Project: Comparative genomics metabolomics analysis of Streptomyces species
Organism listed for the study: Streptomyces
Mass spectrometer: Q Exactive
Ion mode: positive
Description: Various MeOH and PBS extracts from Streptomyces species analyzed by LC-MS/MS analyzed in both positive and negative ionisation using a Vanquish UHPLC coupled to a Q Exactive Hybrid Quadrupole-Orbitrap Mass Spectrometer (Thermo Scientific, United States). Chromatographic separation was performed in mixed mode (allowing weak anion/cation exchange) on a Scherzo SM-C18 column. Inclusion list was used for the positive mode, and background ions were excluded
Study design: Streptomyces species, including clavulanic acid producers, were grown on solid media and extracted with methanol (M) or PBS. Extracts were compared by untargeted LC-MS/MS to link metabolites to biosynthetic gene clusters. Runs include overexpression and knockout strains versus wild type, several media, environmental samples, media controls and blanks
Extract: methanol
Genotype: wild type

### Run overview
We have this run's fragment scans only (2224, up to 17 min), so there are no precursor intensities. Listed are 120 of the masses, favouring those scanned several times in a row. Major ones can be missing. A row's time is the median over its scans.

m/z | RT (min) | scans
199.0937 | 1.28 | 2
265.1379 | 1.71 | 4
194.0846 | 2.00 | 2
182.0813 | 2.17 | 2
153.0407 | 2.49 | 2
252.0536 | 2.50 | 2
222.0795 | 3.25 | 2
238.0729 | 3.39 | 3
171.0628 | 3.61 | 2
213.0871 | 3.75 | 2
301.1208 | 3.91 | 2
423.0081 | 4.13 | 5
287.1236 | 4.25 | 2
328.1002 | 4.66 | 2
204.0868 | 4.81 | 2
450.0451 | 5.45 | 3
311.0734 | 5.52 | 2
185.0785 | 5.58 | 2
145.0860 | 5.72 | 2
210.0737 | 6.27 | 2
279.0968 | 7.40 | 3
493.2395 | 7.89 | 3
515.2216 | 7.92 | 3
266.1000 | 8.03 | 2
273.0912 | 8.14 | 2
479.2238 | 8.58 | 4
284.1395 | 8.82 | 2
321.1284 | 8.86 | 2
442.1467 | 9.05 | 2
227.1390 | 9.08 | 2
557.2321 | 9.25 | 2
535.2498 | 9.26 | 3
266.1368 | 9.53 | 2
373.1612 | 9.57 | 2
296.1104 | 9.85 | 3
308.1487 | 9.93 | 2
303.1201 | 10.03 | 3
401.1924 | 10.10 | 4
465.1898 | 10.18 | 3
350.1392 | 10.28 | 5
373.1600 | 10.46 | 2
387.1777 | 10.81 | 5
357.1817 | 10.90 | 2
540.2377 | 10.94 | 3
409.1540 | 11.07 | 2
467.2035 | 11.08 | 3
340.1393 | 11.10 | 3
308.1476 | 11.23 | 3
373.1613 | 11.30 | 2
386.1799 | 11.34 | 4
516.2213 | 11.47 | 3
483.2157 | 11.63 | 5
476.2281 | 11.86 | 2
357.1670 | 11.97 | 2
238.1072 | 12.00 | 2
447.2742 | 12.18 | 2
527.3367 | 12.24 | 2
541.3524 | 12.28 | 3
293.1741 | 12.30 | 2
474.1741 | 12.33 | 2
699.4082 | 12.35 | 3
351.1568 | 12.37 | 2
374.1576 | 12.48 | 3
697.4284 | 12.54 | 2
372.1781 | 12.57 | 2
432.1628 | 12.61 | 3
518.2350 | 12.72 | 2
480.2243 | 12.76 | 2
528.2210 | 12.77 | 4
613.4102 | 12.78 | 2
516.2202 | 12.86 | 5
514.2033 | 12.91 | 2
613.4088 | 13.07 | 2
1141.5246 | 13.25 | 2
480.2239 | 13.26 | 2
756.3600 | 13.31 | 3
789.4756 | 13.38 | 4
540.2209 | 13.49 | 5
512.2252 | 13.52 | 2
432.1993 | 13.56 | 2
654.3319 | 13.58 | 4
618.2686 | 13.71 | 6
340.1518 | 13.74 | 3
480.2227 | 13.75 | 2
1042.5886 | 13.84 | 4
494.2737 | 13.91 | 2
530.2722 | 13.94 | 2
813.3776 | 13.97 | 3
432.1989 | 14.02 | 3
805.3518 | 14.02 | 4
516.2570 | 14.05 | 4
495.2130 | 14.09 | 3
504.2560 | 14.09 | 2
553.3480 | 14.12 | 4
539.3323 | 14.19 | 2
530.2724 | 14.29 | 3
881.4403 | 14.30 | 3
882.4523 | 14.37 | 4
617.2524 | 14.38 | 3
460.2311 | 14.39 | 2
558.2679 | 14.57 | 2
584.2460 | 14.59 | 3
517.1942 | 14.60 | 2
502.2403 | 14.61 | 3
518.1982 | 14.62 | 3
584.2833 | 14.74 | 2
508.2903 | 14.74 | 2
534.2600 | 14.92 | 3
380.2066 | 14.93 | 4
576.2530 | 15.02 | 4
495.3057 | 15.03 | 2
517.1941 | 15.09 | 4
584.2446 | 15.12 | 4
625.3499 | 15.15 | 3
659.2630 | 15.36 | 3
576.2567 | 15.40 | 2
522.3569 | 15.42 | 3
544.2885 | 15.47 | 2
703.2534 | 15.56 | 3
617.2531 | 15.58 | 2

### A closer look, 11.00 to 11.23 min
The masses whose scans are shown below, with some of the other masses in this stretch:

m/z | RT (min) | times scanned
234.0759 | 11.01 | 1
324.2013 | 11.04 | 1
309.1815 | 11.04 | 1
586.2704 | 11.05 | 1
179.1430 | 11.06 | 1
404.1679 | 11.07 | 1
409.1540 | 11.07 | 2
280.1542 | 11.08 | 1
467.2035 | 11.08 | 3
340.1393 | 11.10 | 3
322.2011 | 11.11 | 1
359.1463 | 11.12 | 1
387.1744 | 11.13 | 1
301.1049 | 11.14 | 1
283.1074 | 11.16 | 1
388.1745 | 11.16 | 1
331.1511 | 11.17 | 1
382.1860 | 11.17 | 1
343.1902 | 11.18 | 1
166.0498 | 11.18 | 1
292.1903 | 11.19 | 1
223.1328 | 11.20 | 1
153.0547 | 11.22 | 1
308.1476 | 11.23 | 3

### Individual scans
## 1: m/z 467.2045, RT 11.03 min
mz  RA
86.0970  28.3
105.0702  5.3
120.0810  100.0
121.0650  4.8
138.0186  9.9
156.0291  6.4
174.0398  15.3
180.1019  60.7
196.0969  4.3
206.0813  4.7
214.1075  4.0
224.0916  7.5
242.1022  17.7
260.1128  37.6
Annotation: Small ions: 120.0810 C8H10N+, 105.0702 C8H9+, 86.0970 C5H12N+. Ranked ion formulas (unconfirmed): C19H35N2O9S+ 0.15. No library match.

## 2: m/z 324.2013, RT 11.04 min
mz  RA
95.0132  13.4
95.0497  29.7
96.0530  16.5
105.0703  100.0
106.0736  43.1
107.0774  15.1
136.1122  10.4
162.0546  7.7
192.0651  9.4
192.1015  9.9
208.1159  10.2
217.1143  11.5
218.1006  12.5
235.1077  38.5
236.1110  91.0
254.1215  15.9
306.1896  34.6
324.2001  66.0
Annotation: Small ions: 105.0703 C8H9+, 95.0497 C6H7O+, 95.0132 C5H3O2+. No confident formula. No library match.

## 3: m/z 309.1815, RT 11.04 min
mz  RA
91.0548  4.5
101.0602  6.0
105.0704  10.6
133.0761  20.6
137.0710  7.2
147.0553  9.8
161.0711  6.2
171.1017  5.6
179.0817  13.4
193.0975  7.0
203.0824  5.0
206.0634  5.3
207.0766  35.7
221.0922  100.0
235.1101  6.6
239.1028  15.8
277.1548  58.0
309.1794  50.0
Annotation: Mass differences fit CH4O to 277.1548. Small ions: 171.1017 C9H15O3+, 137.0710 C7H9N2O+, 133.0761 C8H9N2+, 105.0704 C8H9+, 101.0602 C5H9O2+. Ranked ion formulas (unconfirmed): C16H25N2O4+ 0.36. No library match.

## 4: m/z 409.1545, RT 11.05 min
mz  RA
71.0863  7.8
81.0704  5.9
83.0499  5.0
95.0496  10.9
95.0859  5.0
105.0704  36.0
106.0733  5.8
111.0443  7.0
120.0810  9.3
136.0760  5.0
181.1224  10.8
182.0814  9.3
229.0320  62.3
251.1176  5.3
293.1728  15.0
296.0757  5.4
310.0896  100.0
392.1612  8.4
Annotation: Small ions: 136.0760 C8H10NO+, 120.0810 C8H10N+, 111.0443 C6H7O2+, 105.0704 C8H9+, 95.0496 C6H7O+, 83.0499 C5H7O+, 81.0704 C6H9+. Ranked ion formulas (unconfirmed): C18H25N4O5S+ 0.23. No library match.

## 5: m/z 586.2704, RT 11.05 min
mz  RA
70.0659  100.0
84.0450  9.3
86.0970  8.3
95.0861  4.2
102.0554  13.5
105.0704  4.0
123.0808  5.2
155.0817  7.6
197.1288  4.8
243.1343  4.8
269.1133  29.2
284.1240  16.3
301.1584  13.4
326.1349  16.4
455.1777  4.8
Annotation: Likely formula C25H39N5O11 ([M+H]+, ion C25H40N5O11+). Estimated probability 0.95. Likely class: Carboxylic acids and derivatives.
Fragment ions:
  455.1777 C19H27N4O9+
  326.1349 C14H20N3O6+
  301.1584 C22H21O+
  284.1240 C12H18N3O5+
  269.1133 C12H17N2O5+
  243.1343 C11H19N2O4+
  197.1288 C10H17N2O2+
  155.0817 C7H11N2O2+
  123.0808 C8H11O+
  105.0704 C8H9+
  102.0554 C4H8NO2+
  95.0861 C7H11+
  86.0970 C5H12N+
  84.0450 C4H6NO+
  70.0659 C4H8N+

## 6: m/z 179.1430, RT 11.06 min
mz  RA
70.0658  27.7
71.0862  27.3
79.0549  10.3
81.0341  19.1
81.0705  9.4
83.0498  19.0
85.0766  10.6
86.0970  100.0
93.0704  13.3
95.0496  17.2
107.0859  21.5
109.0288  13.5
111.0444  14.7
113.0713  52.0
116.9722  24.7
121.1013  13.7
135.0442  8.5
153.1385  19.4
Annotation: Small ions: 121.1013 C9H13+, 107.0859 C8H11+, 95.0496 C6H7O+, 93.0704 C7H9+, 83.0498 C5H7O+, 81.0705 C6H9+, 81.0341 C5H5O+, 79.0549 C6H7+, 71.0862 C5H11+. No confident formula. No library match.

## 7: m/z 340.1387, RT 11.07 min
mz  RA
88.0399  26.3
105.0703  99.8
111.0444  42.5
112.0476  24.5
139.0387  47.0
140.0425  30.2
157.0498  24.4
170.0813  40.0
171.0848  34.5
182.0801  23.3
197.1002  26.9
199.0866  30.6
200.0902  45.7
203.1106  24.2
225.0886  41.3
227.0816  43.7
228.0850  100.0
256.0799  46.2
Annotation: Best ion formula, uncertain: C16H22NO7+.

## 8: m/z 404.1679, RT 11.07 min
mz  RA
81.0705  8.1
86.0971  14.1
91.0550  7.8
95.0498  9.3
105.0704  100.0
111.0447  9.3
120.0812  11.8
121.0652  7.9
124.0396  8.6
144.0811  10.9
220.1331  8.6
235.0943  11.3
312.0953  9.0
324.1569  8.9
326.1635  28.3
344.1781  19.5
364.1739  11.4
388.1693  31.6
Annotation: Likely formula C19H27NO7 ([M+Na]+, ion C19H27NNaO7+). Another ion of the same compound would help confirm this. Estimated probability 0.77.
Fragment ions:
  324.1569 C18H23NNaO3+ (CH4O4 lost)
  235.0943 C11H16NaO4+
  220.1331 C13H18NO2+
  144.0811 C10H10N+
  124.0396 C6H6NO2+
  121.0652 C8H9O+
  120.0812 C8H10N+
  111.0447 C6H7O2+
  105.0704 C8H9+
  95.0498 C6H7O+
  91.0550 C7H7+
  86.0971 C5H12N+
  81.0705 C6H9+

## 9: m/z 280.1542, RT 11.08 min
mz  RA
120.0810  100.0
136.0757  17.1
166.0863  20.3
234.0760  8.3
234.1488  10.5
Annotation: Ion formula C15H22NO4+; adduct and structure open. Estimated probability 1.00. Likely class: Carboxylic acids and derivatives.
Fragment ions:
  234.1488 C14H20NO2+ (CH2O2 lost)
  166.0863 C9H12NO2+
  136.0757 C8H10NO+
  120.0810 C8H10N+

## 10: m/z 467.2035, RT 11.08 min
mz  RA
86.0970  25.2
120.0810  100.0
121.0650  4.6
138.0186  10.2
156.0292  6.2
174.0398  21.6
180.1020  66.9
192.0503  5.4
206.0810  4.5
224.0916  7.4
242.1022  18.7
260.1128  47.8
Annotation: Small ions: 120.0810 C8H10N+, 86.0970 C5H12N+. Ranked ion formulas (unconfirmed): C22H31N2O9+ 0.16. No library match.

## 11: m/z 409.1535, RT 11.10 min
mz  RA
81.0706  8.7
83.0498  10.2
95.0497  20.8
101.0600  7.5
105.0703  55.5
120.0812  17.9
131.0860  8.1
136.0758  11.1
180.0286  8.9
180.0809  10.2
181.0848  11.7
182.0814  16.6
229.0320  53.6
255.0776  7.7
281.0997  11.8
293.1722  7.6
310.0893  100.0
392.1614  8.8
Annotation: Small ions: 136.0758 C8H10NO+, 131.0860 C10H11+, 120.0812 C8H10N+, 105.0703 C8H9+, 101.0600 C5H9O2+, 95.0497 C6H7O+, 83.0498 C5H7O+, 81.0706 C6H9+. No confident formula. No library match.

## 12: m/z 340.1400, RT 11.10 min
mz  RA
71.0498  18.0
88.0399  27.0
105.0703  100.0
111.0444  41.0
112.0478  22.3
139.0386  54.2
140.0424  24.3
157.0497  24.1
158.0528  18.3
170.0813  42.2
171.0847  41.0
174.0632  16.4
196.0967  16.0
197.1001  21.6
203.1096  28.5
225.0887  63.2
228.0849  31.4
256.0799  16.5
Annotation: Best ion formula, uncertain: C16H22NO7+. Estimated probability 0.79.
Fragment ions:
  196.0967 C10H14NO3+
  170.0813 C8H12NO3+
  157.0497 C7H9O4+
  139.0386 C7H7O3+
  111.0444 C6H7O2+
  105.0703 C8H9+
  88.0399 C3H6NO2+
  71.0498 C4H7O+

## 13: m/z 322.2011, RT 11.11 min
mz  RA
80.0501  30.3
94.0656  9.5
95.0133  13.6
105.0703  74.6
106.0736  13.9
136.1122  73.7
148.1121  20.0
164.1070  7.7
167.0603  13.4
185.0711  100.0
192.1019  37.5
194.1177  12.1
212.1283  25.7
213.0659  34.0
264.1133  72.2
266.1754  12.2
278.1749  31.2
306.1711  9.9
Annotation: Best ion formula, uncertain: C18H28NO4+. Estimated probability 0.64.
Fragment ions:
  306.1711 C17H24NO4+ (CH4 lost)
  278.1749 C16H24NO3+ (C2H4O lost)
  266.1754 C15H24NO3+ (C3H4O lost)
  212.1283 C11H18NO3+
  194.1177 C11H16NO2+
  192.1019 C11H14NO2+
  164.1070 C10H14NO+
  148.1121 C10H14N+
  136.1122 C9H14N+
  105.0703 C8H9+
  95.0133 C5H3O2+
  94.0656 C6H8N+
  80.0501 C5H6N+

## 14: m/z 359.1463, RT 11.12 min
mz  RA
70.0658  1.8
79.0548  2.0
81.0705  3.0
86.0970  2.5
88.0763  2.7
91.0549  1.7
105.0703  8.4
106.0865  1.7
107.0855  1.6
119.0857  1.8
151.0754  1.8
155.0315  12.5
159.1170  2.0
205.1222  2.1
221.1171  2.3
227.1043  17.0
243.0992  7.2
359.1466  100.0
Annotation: Mass differences fit C5H8O4 to 227.1043. Small ions: 159.1170 C12H15+, 119.0857 C9H11+, 107.0855 C8H11+, 106.0865 C4H12NO2+, 105.0703 C8H9+, 91.0549 C7H7+, 88.0763 C4H10NO+, 86.0970 C5H12N+, 81.0705 C6H9+, 79.0548 C6H7+, 70.0658 C4H8N+. No confident formula. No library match.

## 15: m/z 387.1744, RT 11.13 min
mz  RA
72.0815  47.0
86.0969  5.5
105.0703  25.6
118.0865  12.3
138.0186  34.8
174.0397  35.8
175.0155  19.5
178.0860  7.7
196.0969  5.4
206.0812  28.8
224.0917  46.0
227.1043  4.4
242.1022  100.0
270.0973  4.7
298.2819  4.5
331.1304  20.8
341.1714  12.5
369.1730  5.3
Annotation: Small ions: 118.0865 C5H12NO2+, 105.0703 C8H9+, 86.0969 C5H12N+, 72.0815 C4H10N+. No confident formula. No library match.

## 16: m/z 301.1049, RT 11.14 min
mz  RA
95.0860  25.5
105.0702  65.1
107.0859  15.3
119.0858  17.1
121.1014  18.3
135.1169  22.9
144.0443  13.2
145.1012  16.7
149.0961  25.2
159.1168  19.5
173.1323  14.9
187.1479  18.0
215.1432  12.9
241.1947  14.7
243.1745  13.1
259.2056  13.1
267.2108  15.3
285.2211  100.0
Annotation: Best ion formula, uncertain: C15H18NaO5+. Estimated probability 0.82.
Fragment ions:
  173.1323 C13H17+
  159.1168 C12H15+
  149.0961 C10H13O+
  145.1012 C11H13+
  135.1169 C10H15+
  121.1014 C9H13+
  119.0858 C9H11+
  107.0859 C8H11+
  105.0702 C8H9+
  95.0860 C7H11+

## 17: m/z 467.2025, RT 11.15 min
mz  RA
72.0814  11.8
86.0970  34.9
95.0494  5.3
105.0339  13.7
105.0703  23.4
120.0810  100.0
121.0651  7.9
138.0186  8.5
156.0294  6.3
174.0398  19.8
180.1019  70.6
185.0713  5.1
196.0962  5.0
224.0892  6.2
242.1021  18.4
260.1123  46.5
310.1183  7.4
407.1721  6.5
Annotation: Small ions: 156.0294 C6H6NO4+, 121.0651 C8H9O+, 120.0810 C8H10N+, 105.0703 C8H9+, 95.0494 C6H7O+, 86.0970 C5H12N+, 72.0814 C4H10N+. No confident formula. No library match.

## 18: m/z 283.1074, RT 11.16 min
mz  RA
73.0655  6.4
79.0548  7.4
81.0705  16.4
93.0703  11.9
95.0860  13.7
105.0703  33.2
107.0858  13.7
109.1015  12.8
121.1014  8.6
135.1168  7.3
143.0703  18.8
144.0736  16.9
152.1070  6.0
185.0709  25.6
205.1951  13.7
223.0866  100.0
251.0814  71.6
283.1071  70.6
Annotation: Best ion formula, uncertain: C16H15N2O3+. A better scan would help confirm this. Estimated probability 0.71.
Fragment ions:
  283.1071 precursor
  251.0814 C15H11N2O2+ (CH4O lost)
  223.0866 C14H11N2O+ (C2H4O2 lost)
  185.0709 C11H9N2O+ (C5H6O2 lost)
  107.0858 C8H11+
  105.0703 C8H9+
  93.0703 C7H9+
  81.0705 C6H9+
  79.0548 C6H7+
  73.0655 C4H9O+

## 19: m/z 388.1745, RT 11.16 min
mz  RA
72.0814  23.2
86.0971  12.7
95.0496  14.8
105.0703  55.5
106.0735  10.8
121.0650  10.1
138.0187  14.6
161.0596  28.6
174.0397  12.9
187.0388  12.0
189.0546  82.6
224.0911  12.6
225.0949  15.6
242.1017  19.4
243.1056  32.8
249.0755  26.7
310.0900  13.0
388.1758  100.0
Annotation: Best ion formula, uncertain: C19H27NNaO6+. A better scan would help confirm this. Estimated probability 0.73.
Structure candidates for C19H27NO6 [M+Na]+, most likely first:
  Harzianic acid, CCCC=CC=CC(O)=C1C(=O)C(CC(O)(C(=O)O)C(C)C)N(C)C1=O: 0.28
  not listed: 0.72
Fragment ions:
  388.1758 precursor
  249.0755 C13H13O5+
  189.0546 C11H9O3+
  187.0388 C11H7O3+
  174.0397 C6H8NO5+
  161.0596 C10H9O2+
  138.0187 C6H4NO3+
  121.0650 C8H9O+
  105.0703 C8H9+
  95.0496 C6H7O+
  86.0971 C5H12N+
  72.0814 C4H10N+

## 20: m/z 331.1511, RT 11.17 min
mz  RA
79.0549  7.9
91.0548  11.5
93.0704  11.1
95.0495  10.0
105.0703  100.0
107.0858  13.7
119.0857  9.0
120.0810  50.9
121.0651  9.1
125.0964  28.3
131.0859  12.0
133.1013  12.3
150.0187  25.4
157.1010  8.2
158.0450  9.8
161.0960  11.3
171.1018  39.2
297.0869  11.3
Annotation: Small ions: 171.1018 C9H15O3+, 161.0960 C11H13O+, 158.0450 C6H8NO4+, 157.1010 C12H13+, 133.1013 C10H13+, 131.0859 C10H11+, 125.0964 C8H13O+, 121.0651 C8H9O+, 120.0810 C8H10N+, 119.0857 C9H11+, 107.0858 C8H11+, 105.0703 C8H9+, 95.0495 C6H7O+, 93.0704 C7H9+, 91.0548 C7H7+, 79.0549 C6H7+. Ranked ion formulas (unconfirmed): C14H23N2O7+ 0.08. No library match.

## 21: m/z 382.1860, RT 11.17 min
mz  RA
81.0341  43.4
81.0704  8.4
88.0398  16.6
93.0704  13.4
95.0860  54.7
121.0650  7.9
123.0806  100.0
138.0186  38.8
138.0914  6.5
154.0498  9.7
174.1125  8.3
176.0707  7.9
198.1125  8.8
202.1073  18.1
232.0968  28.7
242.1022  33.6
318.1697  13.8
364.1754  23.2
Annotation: Likely formula C19H27NO7 ([M+H]+, ion C19H28NO7+). Estimated probability 0.74.
Fragment ions:
  364.1754 C19H26NO6+ (H2O lost)
  318.1697 C18H24NO4+ (CH2O2 + H2O lost)
  242.1022 C11H16NO5+
  232.0968 C13H14NO3+
  202.1073 C9H16NO4+
  198.1125 C10H16NO3+
  176.0707 C10H10NO2+
  174.1125 C8H16NO3+
  154.0498 C7H8NO3+
  138.0914 C8H12NO+
  138.0186 C6H4NO3+
  123.0806 C8H11O+
  121.0650 C8H9O+
  95.0860 C7H11+
  93.0704 C7H9+
  88.0398 C3H6NO2+
  81.0704 C6H9+
  81.0341 C5H5O+

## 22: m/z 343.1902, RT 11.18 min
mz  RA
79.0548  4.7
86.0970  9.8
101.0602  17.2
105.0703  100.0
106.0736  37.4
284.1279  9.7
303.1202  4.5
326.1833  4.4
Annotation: Likely formula C21H26O4 ([M+H]+, ion C21H27O4+). Estimated probability 0.80.
Fragment ions:
  105.0703 C8H9+
  101.0602 C5H9O2+
  79.0548 C6H7+

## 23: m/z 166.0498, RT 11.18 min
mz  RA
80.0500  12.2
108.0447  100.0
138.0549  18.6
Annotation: Likely formula C8H7NO3 ([M+H]+, ion C8H8NO3+). Estimated probability 0.94.
Structure candidates for C8H7NO3 [M+H]+, most likely first:
  N-(1,3-benzodioxol-5-yl)formamide, O=CNc1ccc2c(c1)OCO2: 0.04
  3-oxo-1,4-dihydropyrrolo[2,1-c][1,4]oxazine-6-carbaldehyde, O=Cc1ccc2n1CC(=O)OC2: 0.04
  6-amino-1,3-benzodioxole-5-carbaldehyde, Nc1cc2c(cc1C=O)OCO2: 0.04
  not listed: 0.88
Fragment ions:
  138.0549 C7H8NO2+ (CO lost)
  108.0447 C6H6NO+ (C2H2O2 lost)
  80.0500 C5H6N+ (C3H2O3 lost)

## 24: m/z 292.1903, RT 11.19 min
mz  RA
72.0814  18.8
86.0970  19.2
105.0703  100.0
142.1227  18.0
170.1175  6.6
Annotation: Ranked ion formulas (unconfirmed): C17H26NO3+ 0.82. Top candidate: [M+H]+ of C17H25NO3. Under C17H26NO3+: fragments: 170.1175 C9H16NO2+, 142.1227 C8H16NO+, 105.0703 C8H9+, 86.0970 C5H12N+, 72.0814 C4H10N+. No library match.

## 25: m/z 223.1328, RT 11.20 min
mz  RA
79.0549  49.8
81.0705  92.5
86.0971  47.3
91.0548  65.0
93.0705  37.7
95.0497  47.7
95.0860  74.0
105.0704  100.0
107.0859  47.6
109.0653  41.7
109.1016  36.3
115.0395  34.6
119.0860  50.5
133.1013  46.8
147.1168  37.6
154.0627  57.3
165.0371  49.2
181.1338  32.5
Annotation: Small ions: 147.1168 C11H15+, 133.1013 C10H13+, 119.0860 C9H11+, 115.0395 C5H7O3+, 109.1016 C8H13+, 109.0653 C7H9O+, 107.0859 C8H11+, 105.0704 C8H9+, 95.0860 C7H11+, 95.0497 C6H7O+, 93.0705 C7H9+, 91.0548 C7H7+, 86.0971 C5H12N+, 81.0705 C6H9+, 79.0549 C6H7+. No confident formula. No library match.

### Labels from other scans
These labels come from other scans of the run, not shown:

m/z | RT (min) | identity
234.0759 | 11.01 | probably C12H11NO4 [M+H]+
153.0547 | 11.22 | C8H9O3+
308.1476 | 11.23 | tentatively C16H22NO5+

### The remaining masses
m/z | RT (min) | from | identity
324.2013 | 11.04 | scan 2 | unknown
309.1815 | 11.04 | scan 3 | unknown
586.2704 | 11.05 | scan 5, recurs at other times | probably C25H39N5O11 [M+H]+ (perhaps background, or a peak's tail)
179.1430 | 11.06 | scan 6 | unknown
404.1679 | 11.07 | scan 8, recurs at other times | probably C19H27NO7 [M+Na]+ (perhaps background, or a peak's tail)
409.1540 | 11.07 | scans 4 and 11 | unknown
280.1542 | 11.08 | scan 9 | C15H22NO4+
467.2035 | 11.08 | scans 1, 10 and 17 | unknown
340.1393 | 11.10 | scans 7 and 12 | tentatively C16H22NO7+
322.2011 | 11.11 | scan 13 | tentatively C18H28NO4+
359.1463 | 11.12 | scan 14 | unknown
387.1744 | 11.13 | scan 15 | unknown
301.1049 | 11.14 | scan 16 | tentatively C15H18NaO5+
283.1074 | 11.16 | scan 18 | tentatively C16H15N2O3+
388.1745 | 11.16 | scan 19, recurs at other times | tentatively C19H27NNaO6+ (perhaps background, or a peak's tail)
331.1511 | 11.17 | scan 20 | unknown
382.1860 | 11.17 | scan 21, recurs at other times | probably C19H27NO7 [M+H]+ (perhaps background, or a peak's tail)
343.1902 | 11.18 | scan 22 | probably C21H26O4 [M+H]+
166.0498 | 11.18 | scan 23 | probably C8H7NO3 [M+H]+
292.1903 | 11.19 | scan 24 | unknown
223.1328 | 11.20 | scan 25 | unknown